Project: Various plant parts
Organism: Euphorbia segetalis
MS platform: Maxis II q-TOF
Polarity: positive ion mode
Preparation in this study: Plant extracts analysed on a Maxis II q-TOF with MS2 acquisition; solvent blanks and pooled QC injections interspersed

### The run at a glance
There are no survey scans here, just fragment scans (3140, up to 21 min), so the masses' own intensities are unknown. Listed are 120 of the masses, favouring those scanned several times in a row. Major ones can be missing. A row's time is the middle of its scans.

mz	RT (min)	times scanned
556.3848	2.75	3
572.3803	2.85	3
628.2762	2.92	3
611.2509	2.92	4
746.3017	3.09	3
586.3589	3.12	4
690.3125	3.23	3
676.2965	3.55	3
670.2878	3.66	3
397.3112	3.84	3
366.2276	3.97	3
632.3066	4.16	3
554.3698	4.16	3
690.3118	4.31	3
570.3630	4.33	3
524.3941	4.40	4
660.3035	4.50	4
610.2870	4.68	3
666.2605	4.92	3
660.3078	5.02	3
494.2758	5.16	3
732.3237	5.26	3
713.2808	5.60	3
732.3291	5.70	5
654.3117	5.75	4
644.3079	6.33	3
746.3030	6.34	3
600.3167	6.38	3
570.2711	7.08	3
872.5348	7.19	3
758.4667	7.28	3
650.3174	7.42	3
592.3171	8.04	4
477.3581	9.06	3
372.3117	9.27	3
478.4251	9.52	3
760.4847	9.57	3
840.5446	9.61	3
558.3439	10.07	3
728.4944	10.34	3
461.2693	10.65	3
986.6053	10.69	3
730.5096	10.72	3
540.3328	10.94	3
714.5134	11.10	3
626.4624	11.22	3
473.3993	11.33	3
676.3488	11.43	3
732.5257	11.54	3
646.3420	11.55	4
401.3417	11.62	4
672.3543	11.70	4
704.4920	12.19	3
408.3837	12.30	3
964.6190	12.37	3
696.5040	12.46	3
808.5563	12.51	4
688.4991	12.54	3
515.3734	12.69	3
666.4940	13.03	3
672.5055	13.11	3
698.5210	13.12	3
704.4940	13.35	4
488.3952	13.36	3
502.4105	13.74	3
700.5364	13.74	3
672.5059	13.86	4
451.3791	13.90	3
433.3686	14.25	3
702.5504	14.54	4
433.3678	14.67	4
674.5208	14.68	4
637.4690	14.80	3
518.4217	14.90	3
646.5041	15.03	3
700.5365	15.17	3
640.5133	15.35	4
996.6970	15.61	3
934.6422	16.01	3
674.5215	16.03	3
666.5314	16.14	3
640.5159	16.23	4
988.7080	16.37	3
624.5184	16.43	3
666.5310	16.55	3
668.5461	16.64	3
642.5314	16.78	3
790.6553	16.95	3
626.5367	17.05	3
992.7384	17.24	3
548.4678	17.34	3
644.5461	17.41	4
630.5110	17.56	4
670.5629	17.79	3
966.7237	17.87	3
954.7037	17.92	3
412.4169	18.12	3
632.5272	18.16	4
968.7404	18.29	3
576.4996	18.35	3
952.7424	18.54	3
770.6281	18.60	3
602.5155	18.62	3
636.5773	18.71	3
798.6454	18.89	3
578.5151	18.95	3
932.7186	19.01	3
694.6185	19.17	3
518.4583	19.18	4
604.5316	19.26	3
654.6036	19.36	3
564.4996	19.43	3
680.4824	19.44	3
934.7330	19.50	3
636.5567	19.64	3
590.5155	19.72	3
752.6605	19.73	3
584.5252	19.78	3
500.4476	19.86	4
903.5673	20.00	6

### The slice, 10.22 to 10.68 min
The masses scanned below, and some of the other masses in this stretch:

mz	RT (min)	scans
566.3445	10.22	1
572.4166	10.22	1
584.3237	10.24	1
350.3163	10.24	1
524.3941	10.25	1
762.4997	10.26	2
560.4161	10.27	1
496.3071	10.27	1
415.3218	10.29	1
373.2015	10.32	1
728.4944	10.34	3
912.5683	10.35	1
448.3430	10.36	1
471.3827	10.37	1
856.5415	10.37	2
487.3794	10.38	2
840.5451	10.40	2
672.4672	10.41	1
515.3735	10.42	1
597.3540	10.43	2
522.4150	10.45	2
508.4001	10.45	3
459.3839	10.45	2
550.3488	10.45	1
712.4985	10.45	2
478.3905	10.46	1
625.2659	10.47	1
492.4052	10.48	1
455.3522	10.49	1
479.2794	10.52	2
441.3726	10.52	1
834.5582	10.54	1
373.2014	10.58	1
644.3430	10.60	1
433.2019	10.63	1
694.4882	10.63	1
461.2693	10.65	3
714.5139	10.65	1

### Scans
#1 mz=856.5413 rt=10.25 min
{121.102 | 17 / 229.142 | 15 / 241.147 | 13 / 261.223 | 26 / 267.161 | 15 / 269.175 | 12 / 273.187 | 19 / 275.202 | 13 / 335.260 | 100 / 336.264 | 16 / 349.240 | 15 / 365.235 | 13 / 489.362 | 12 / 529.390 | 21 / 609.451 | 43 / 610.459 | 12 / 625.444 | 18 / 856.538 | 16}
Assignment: No confident formula. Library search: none.

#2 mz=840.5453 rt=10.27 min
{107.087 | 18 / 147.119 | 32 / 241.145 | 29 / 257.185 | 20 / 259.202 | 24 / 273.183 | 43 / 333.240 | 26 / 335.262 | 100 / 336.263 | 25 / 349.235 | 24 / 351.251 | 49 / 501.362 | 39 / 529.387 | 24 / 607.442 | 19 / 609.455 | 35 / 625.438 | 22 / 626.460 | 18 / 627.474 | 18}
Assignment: No confident formula. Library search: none.

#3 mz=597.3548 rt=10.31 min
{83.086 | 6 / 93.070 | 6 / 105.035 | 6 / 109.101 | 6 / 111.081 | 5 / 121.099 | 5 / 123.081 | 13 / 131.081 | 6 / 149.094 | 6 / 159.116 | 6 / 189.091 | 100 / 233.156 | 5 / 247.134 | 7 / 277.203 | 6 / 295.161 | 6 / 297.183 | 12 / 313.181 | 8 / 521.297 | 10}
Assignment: Low-mass fragments fit 159.116 C12H15+, 131.081 C5H11N2O2+, 123.081 C8H11O+, 111.081 C7H11O+, 109.101 C8H13+, 93.070 C7H9+. No confident formula. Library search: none.

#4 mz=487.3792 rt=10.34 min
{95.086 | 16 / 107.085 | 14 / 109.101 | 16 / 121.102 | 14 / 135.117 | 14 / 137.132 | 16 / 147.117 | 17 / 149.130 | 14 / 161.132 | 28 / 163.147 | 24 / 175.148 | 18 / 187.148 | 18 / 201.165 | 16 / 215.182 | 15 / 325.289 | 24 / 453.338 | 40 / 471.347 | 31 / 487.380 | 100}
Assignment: Composition C31H51O4+; not identified further.
Peak assignments: 95.086 = C7H11+; 107.085 = C8H11+; 109.101 = C8H13+; 135.117 = C10H15+; 137.132 = C10H17+; 147.117 = C11H15+; 161.132 = C12H17+; 163.147 = C12H19+; 175.148 = C13H19+; 187.148 = C14H19+; 325.289 = C24H37+; 471.347 = C30H47O4+ (loss of CH4); 487.380 = precursor

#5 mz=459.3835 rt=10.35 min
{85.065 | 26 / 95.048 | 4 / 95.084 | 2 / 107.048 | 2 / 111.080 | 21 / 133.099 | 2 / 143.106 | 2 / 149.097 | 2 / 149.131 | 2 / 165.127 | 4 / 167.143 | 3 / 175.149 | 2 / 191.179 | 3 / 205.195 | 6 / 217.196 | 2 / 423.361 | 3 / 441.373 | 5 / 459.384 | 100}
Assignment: Composition C30H51O3+; not identified further.
Peak assignments: 85.065 = C5H9O+; 95.084 = C7H11+; 107.048 = C7H7O+; 111.080 = C7H11O+; 143.106 = C8H15O2+; 149.097 = C10H13O+; 165.127 = C11H17O+; 167.143 = C11H19O+; 191.179 = C14H23+; 205.195 = C15H25+; 423.361 = C30H47O+ (loss of 2 H2O); 441.373 = C30H49O2+ (loss of H2O); 459.384 = precursor

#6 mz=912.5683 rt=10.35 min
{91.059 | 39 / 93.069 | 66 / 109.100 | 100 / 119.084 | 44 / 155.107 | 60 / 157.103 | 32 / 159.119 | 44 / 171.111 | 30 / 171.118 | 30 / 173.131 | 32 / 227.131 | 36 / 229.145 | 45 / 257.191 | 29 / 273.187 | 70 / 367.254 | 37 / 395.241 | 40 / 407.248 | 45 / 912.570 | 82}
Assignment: Low-mass fragments fit 155.107 C9H15O2+, 109.100 C8H13+, 93.069 C7H9+. No confident formula. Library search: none.

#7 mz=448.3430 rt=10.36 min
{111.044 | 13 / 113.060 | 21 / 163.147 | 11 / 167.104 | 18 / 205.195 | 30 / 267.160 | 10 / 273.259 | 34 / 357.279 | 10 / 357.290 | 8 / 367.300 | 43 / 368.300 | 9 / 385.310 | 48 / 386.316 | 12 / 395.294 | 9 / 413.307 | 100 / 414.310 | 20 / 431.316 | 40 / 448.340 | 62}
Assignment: Likely formula C27H42O4 ([M+NH4]+, ion C27H46NO4+).

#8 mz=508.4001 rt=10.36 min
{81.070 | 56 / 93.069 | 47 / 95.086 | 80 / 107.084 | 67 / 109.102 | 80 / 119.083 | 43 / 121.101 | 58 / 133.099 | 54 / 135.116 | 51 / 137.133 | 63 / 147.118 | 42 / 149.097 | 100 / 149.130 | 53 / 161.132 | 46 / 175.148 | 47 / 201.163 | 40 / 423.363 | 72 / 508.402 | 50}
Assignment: Formula candidates: C30H54NO5+ 0.75. If C30H54NO5+: assigned product ions: 201.163 C15H21+, 175.148 C13H19+, 161.132 C12H17+, 149.097 C10H13O+, 135.116 C10H15+, 109.102 C8H13+, 95.086 C7H11+, 93.069 C7H9+, 81.070 C6H9+. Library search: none.

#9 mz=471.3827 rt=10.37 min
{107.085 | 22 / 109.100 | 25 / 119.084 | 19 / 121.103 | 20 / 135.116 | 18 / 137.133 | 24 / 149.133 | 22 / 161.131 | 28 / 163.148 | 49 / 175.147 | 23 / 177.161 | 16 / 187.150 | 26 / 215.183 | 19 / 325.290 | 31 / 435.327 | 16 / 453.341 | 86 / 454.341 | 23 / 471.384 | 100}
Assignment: Low-mass fragments fit 163.148 C12H19+, 149.133 C11H17+, 137.133 C10H17+, 135.116 C10H15+, 109.100 C8H13+, 107.085 C8H11+. No confident formula. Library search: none.

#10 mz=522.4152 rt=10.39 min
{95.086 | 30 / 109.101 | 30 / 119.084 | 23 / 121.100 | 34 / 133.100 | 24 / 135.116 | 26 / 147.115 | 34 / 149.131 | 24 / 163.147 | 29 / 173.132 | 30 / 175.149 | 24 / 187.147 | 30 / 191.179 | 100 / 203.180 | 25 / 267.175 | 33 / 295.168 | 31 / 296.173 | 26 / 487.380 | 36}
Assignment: Likely formula C31H52O5 ([M+NH4]+, ion C31H56NO5+).
Peak assignments: 95.086 = C7H11+; 109.101 = C8H13+; 135.116 = C10H15+; 149.131 = C11H17+; 163.147 = C12H19+; 173.132 = C13H17+; 187.147 = C14H19+; 191.179 = C14H23+; 267.175 = C19H23O+

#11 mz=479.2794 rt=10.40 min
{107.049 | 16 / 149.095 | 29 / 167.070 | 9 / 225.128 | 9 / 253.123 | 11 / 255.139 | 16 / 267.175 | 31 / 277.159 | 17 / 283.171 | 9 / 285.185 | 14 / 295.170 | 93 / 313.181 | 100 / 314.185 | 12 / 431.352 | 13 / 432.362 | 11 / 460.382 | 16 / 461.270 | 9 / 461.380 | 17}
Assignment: Likely formula C30H38O5 ([M+H]+, ion C30H39O5+). Likely class: Prenol lipids.
Peak assignments: 107.049 = C7H7O+; 149.095 = C10H13O+; 167.070 = C9H11O3+; 253.123 = C17H17O2+; 267.175 = C19H23O+; 277.159 = C20H21O+; 285.185 = C19H25O2+; 295.170 = C20H23O2+; 313.181 = C20H25O3+

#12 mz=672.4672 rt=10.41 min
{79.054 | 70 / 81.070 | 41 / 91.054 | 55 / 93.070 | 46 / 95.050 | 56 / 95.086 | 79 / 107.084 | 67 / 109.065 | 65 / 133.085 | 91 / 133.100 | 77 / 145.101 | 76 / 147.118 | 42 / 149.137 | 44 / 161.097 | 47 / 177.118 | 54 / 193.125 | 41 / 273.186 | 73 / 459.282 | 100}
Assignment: Low-mass fragments fit 145.101 C11H13+, 109.065 C7H9O+, 95.050 C6H7O+, 91.054 C7H7+, 81.070 C6H9+, 79.054 C6H7+. Commonly read as 91.054 (benzyl or tropylium), though other structures fit. No confident formula. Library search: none.

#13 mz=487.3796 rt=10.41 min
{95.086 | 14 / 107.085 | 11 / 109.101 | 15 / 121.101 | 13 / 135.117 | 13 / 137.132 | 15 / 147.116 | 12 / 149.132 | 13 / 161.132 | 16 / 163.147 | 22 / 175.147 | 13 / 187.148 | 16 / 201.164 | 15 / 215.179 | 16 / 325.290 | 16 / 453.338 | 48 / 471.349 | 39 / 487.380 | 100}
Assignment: Appears at about the same time as scan 10, and the two masses fit one molecule, C31H52O5, as [M+NH4]+ there and [M+H-H2O]+ here. That would make the ion C31H51O4+.
Peak assignments: 95.086 = C7H11+; 107.085 = C8H11+; 109.101 = C8H13+; 135.117 = C10H15+; 137.132 = C10H17+; 147.116 = C11H15+; 149.132 = C11H17+; 161.132 = C12H17+; 163.147 = C12H19+; 175.147 = C13H19+; 187.148 = C14H19+; 201.164 = C15H21+; 215.179 = C16H23+; 487.380 = precursor

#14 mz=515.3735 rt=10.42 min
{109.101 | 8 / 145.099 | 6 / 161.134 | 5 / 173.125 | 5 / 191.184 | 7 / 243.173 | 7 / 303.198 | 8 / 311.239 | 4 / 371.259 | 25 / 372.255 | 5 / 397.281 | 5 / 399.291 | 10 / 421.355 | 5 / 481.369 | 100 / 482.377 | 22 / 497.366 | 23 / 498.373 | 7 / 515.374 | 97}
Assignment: Best ion formula, uncertain: C32H51O5+. This scan alone may not settle the call.

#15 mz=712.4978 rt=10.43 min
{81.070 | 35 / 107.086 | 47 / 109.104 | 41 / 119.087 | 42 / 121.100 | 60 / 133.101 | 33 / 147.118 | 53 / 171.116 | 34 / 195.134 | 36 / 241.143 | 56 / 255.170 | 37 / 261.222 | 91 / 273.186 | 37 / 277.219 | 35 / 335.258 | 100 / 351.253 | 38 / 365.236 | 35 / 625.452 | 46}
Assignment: Best ion formula, uncertain: C39H70NO10+. This scan alone may not settle the call.

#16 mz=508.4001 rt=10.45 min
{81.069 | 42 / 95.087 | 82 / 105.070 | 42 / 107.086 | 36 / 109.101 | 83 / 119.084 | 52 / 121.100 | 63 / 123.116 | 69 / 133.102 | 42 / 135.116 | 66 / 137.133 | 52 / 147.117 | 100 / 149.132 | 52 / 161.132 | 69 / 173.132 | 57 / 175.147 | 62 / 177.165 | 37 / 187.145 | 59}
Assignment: Composition C30H54NO5+; not identified further.
Peak assignments: 81.069 = C6H9+; 105.070 = C8H9+; 107.086 = C8H11+; 109.101 = C8H13+; 119.084 = C9H11+; 123.116 = C9H15+; 135.116 = C10H15+; 137.133 = C10H17+; 147.117 = C11H15+; 149.132 = C11H17+; 161.132 = C12H17+; 173.132 = C13H17+

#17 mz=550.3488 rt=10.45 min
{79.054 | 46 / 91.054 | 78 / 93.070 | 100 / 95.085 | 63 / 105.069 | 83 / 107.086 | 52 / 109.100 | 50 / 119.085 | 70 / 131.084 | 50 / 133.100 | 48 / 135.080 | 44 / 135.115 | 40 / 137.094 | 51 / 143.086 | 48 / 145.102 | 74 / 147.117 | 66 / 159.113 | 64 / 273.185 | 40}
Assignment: Low-mass fragments fit 147.117 C11H15+, 143.086 C11H11+, 119.085 C9H11+, 107.086 C8H11+, 95.085 C7H11+, 93.070 C7H9+, 91.054 C7H7+, 79.054 C6H7+. Commonly read as 91.054 (benzyl or tropylium), though other structures fit. No confident formula. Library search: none.

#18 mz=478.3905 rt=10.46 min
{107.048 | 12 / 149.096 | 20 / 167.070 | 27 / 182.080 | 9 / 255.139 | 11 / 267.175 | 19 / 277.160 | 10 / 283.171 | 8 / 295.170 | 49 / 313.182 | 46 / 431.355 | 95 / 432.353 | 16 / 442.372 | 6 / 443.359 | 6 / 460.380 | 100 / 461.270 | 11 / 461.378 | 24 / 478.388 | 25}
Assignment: Best ion formula, uncertain: C29H52NO4+.

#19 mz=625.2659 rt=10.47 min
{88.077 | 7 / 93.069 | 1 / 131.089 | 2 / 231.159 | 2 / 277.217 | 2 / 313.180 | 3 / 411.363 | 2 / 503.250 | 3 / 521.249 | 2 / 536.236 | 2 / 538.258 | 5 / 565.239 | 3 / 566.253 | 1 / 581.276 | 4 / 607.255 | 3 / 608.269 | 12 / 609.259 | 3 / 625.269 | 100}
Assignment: Neutral losses: H2O to 607.255, CO2 to 581.276. Low-mass fragments fit 93.069 C7H9+. No confident formula. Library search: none.

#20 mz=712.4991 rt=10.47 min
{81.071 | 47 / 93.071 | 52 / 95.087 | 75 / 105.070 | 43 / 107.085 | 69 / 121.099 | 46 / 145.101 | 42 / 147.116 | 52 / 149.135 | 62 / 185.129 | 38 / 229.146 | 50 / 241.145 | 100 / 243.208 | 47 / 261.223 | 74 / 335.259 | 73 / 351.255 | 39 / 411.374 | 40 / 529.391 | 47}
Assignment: Best ion formula, uncertain: C39H70NO10+.

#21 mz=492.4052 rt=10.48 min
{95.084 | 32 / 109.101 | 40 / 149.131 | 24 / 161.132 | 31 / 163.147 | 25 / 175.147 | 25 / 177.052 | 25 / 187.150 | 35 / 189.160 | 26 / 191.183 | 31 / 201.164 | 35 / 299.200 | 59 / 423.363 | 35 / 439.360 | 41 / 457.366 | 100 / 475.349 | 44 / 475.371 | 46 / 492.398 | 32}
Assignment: Best ion formula, uncertain: C30H54NO4+.

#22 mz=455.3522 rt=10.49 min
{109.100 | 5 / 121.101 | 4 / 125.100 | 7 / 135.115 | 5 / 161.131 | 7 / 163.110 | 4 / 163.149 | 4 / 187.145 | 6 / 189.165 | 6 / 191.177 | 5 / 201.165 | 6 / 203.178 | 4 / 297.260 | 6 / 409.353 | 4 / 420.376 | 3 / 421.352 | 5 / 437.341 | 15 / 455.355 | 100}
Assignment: Neutral losses: H2O to 437.341. No confident formula. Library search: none.

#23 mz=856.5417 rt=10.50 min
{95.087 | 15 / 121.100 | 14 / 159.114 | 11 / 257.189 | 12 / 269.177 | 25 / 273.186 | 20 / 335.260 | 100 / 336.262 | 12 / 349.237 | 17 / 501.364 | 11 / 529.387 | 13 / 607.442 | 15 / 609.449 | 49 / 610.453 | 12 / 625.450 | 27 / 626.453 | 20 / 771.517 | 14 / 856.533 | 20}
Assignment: No confident formula. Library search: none.

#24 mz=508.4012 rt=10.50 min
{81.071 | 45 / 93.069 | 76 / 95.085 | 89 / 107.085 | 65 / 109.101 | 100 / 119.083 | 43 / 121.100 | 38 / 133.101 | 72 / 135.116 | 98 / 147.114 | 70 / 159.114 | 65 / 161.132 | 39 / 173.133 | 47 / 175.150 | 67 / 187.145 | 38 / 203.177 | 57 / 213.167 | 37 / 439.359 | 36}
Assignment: Composition C30H54NO5+; not identified further. This scan alone may not settle the call.

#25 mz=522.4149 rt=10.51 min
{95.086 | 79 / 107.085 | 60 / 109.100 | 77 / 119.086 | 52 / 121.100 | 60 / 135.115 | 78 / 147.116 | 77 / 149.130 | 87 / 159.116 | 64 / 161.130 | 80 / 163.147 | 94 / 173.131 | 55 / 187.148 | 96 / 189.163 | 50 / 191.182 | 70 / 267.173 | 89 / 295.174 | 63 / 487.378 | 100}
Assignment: Best ion formula, uncertain: C31H56NO5+.

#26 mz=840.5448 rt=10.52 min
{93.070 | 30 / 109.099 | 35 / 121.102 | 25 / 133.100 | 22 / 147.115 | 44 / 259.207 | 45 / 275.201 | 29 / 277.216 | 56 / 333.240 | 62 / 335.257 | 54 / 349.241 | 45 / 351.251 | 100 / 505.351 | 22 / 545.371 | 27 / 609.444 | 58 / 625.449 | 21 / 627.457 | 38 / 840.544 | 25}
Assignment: Low-mass fragments fit 93.070 C7H9+. No confident formula. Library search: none.

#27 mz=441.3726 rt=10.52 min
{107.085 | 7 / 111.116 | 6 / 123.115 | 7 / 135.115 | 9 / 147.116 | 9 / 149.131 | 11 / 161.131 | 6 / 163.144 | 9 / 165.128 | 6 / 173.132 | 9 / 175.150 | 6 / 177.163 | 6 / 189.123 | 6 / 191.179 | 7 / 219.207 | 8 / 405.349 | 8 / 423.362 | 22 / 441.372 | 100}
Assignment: Composition C30H49O2+; not identified further. This scan alone may not settle the call.

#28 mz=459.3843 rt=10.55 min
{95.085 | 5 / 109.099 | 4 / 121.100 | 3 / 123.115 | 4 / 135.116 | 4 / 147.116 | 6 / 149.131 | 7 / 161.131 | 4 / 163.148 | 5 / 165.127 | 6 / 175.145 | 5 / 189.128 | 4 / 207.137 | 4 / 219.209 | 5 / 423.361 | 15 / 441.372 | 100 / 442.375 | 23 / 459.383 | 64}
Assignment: Likely formula C30H50O3 ([M+H]+, ion C30H51O3+).
Peak assignments: 95.085 = C7H11+; 147.116 = C11H15+; 149.131 = C11H17+; 163.148 = C12H19+; 165.127 = C11H17O+; 423.361 = C30H47O+ (loss of 2 H2O); 441.372 = C30H49O2+ (loss of H2O); 459.383 = precursor

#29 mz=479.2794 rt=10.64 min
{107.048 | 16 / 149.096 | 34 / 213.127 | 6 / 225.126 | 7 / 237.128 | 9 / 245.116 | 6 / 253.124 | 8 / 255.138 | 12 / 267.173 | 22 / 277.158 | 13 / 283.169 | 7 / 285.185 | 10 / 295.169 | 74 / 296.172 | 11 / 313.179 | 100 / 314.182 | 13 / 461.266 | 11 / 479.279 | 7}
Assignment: Likely formula C30H38O5 ([M+H]+, ion C30H39O5+). Likely class: Prenol lipids.
Peak assignments: 107.048 = C7H7O+; 149.096 = C10H13O+; 213.127 = C15H17O+; 225.126 = C16H17O+; 245.116 = C15H17O3+; 255.138 = C17H19O2+; 267.173 = C19H23O+; 277.158 = C20H21O+; 283.169 = C19H23O2+; 285.185 = C19H25O2+; 295.169 = C20H23O2+; 313.179 = C20H25O3+; 461.266 = C30H37O4+ (loss of H2O); 479.279 = precursor

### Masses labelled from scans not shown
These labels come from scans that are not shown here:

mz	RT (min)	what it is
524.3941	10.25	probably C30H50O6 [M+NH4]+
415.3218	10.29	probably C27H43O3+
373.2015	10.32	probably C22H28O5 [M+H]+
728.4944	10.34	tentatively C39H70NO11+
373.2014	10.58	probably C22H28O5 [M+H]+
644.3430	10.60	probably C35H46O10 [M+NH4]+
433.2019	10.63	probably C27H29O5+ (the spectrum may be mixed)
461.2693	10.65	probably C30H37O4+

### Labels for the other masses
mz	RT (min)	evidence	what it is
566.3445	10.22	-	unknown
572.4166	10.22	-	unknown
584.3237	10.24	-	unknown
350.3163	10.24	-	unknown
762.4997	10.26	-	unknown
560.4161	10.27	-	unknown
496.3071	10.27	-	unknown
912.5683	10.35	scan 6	unknown
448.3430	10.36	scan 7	probably C27H42O4 [M+NH4]+
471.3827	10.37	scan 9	unknown
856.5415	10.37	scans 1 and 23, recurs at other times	unknown (perhaps background, or a peak's tail)
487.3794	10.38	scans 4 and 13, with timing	probably [M+H-H2O]+ of the molecule that gives 522.4150 (C31H52O5)
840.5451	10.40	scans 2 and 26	unknown
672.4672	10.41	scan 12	unknown
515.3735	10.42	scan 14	tentatively C32H51O5+
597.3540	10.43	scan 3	unknown
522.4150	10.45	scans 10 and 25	probably C31H52O5 [M+NH4]+
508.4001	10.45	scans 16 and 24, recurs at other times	C30H54NO5+ (perhaps background, or a peak's tail)
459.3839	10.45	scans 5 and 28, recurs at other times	probably C30H50O3 [M+H]+ (perhaps background, or a peak's tail)
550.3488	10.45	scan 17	unknown
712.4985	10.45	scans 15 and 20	tentatively C39H70NO10+
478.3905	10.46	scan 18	tentatively C29H52NO4+
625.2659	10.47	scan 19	unknown
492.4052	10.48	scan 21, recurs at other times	tentatively C30H54NO4+ (perhaps background, or a peak's tail)
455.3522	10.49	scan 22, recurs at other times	unknown (perhaps background, or a peak's tail)
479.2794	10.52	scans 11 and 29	probably C30H38O5 [M+H]+
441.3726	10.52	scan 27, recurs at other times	probably C30H49O2+ (perhaps background, or a peak's tail)
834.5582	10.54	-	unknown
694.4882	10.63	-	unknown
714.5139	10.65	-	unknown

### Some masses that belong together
- At 10.45 min, 2 masses probably come from one molecule, C31H52O5: 522.4150 [M+NH4]+ and 487.3794 [M+H-H2O]+.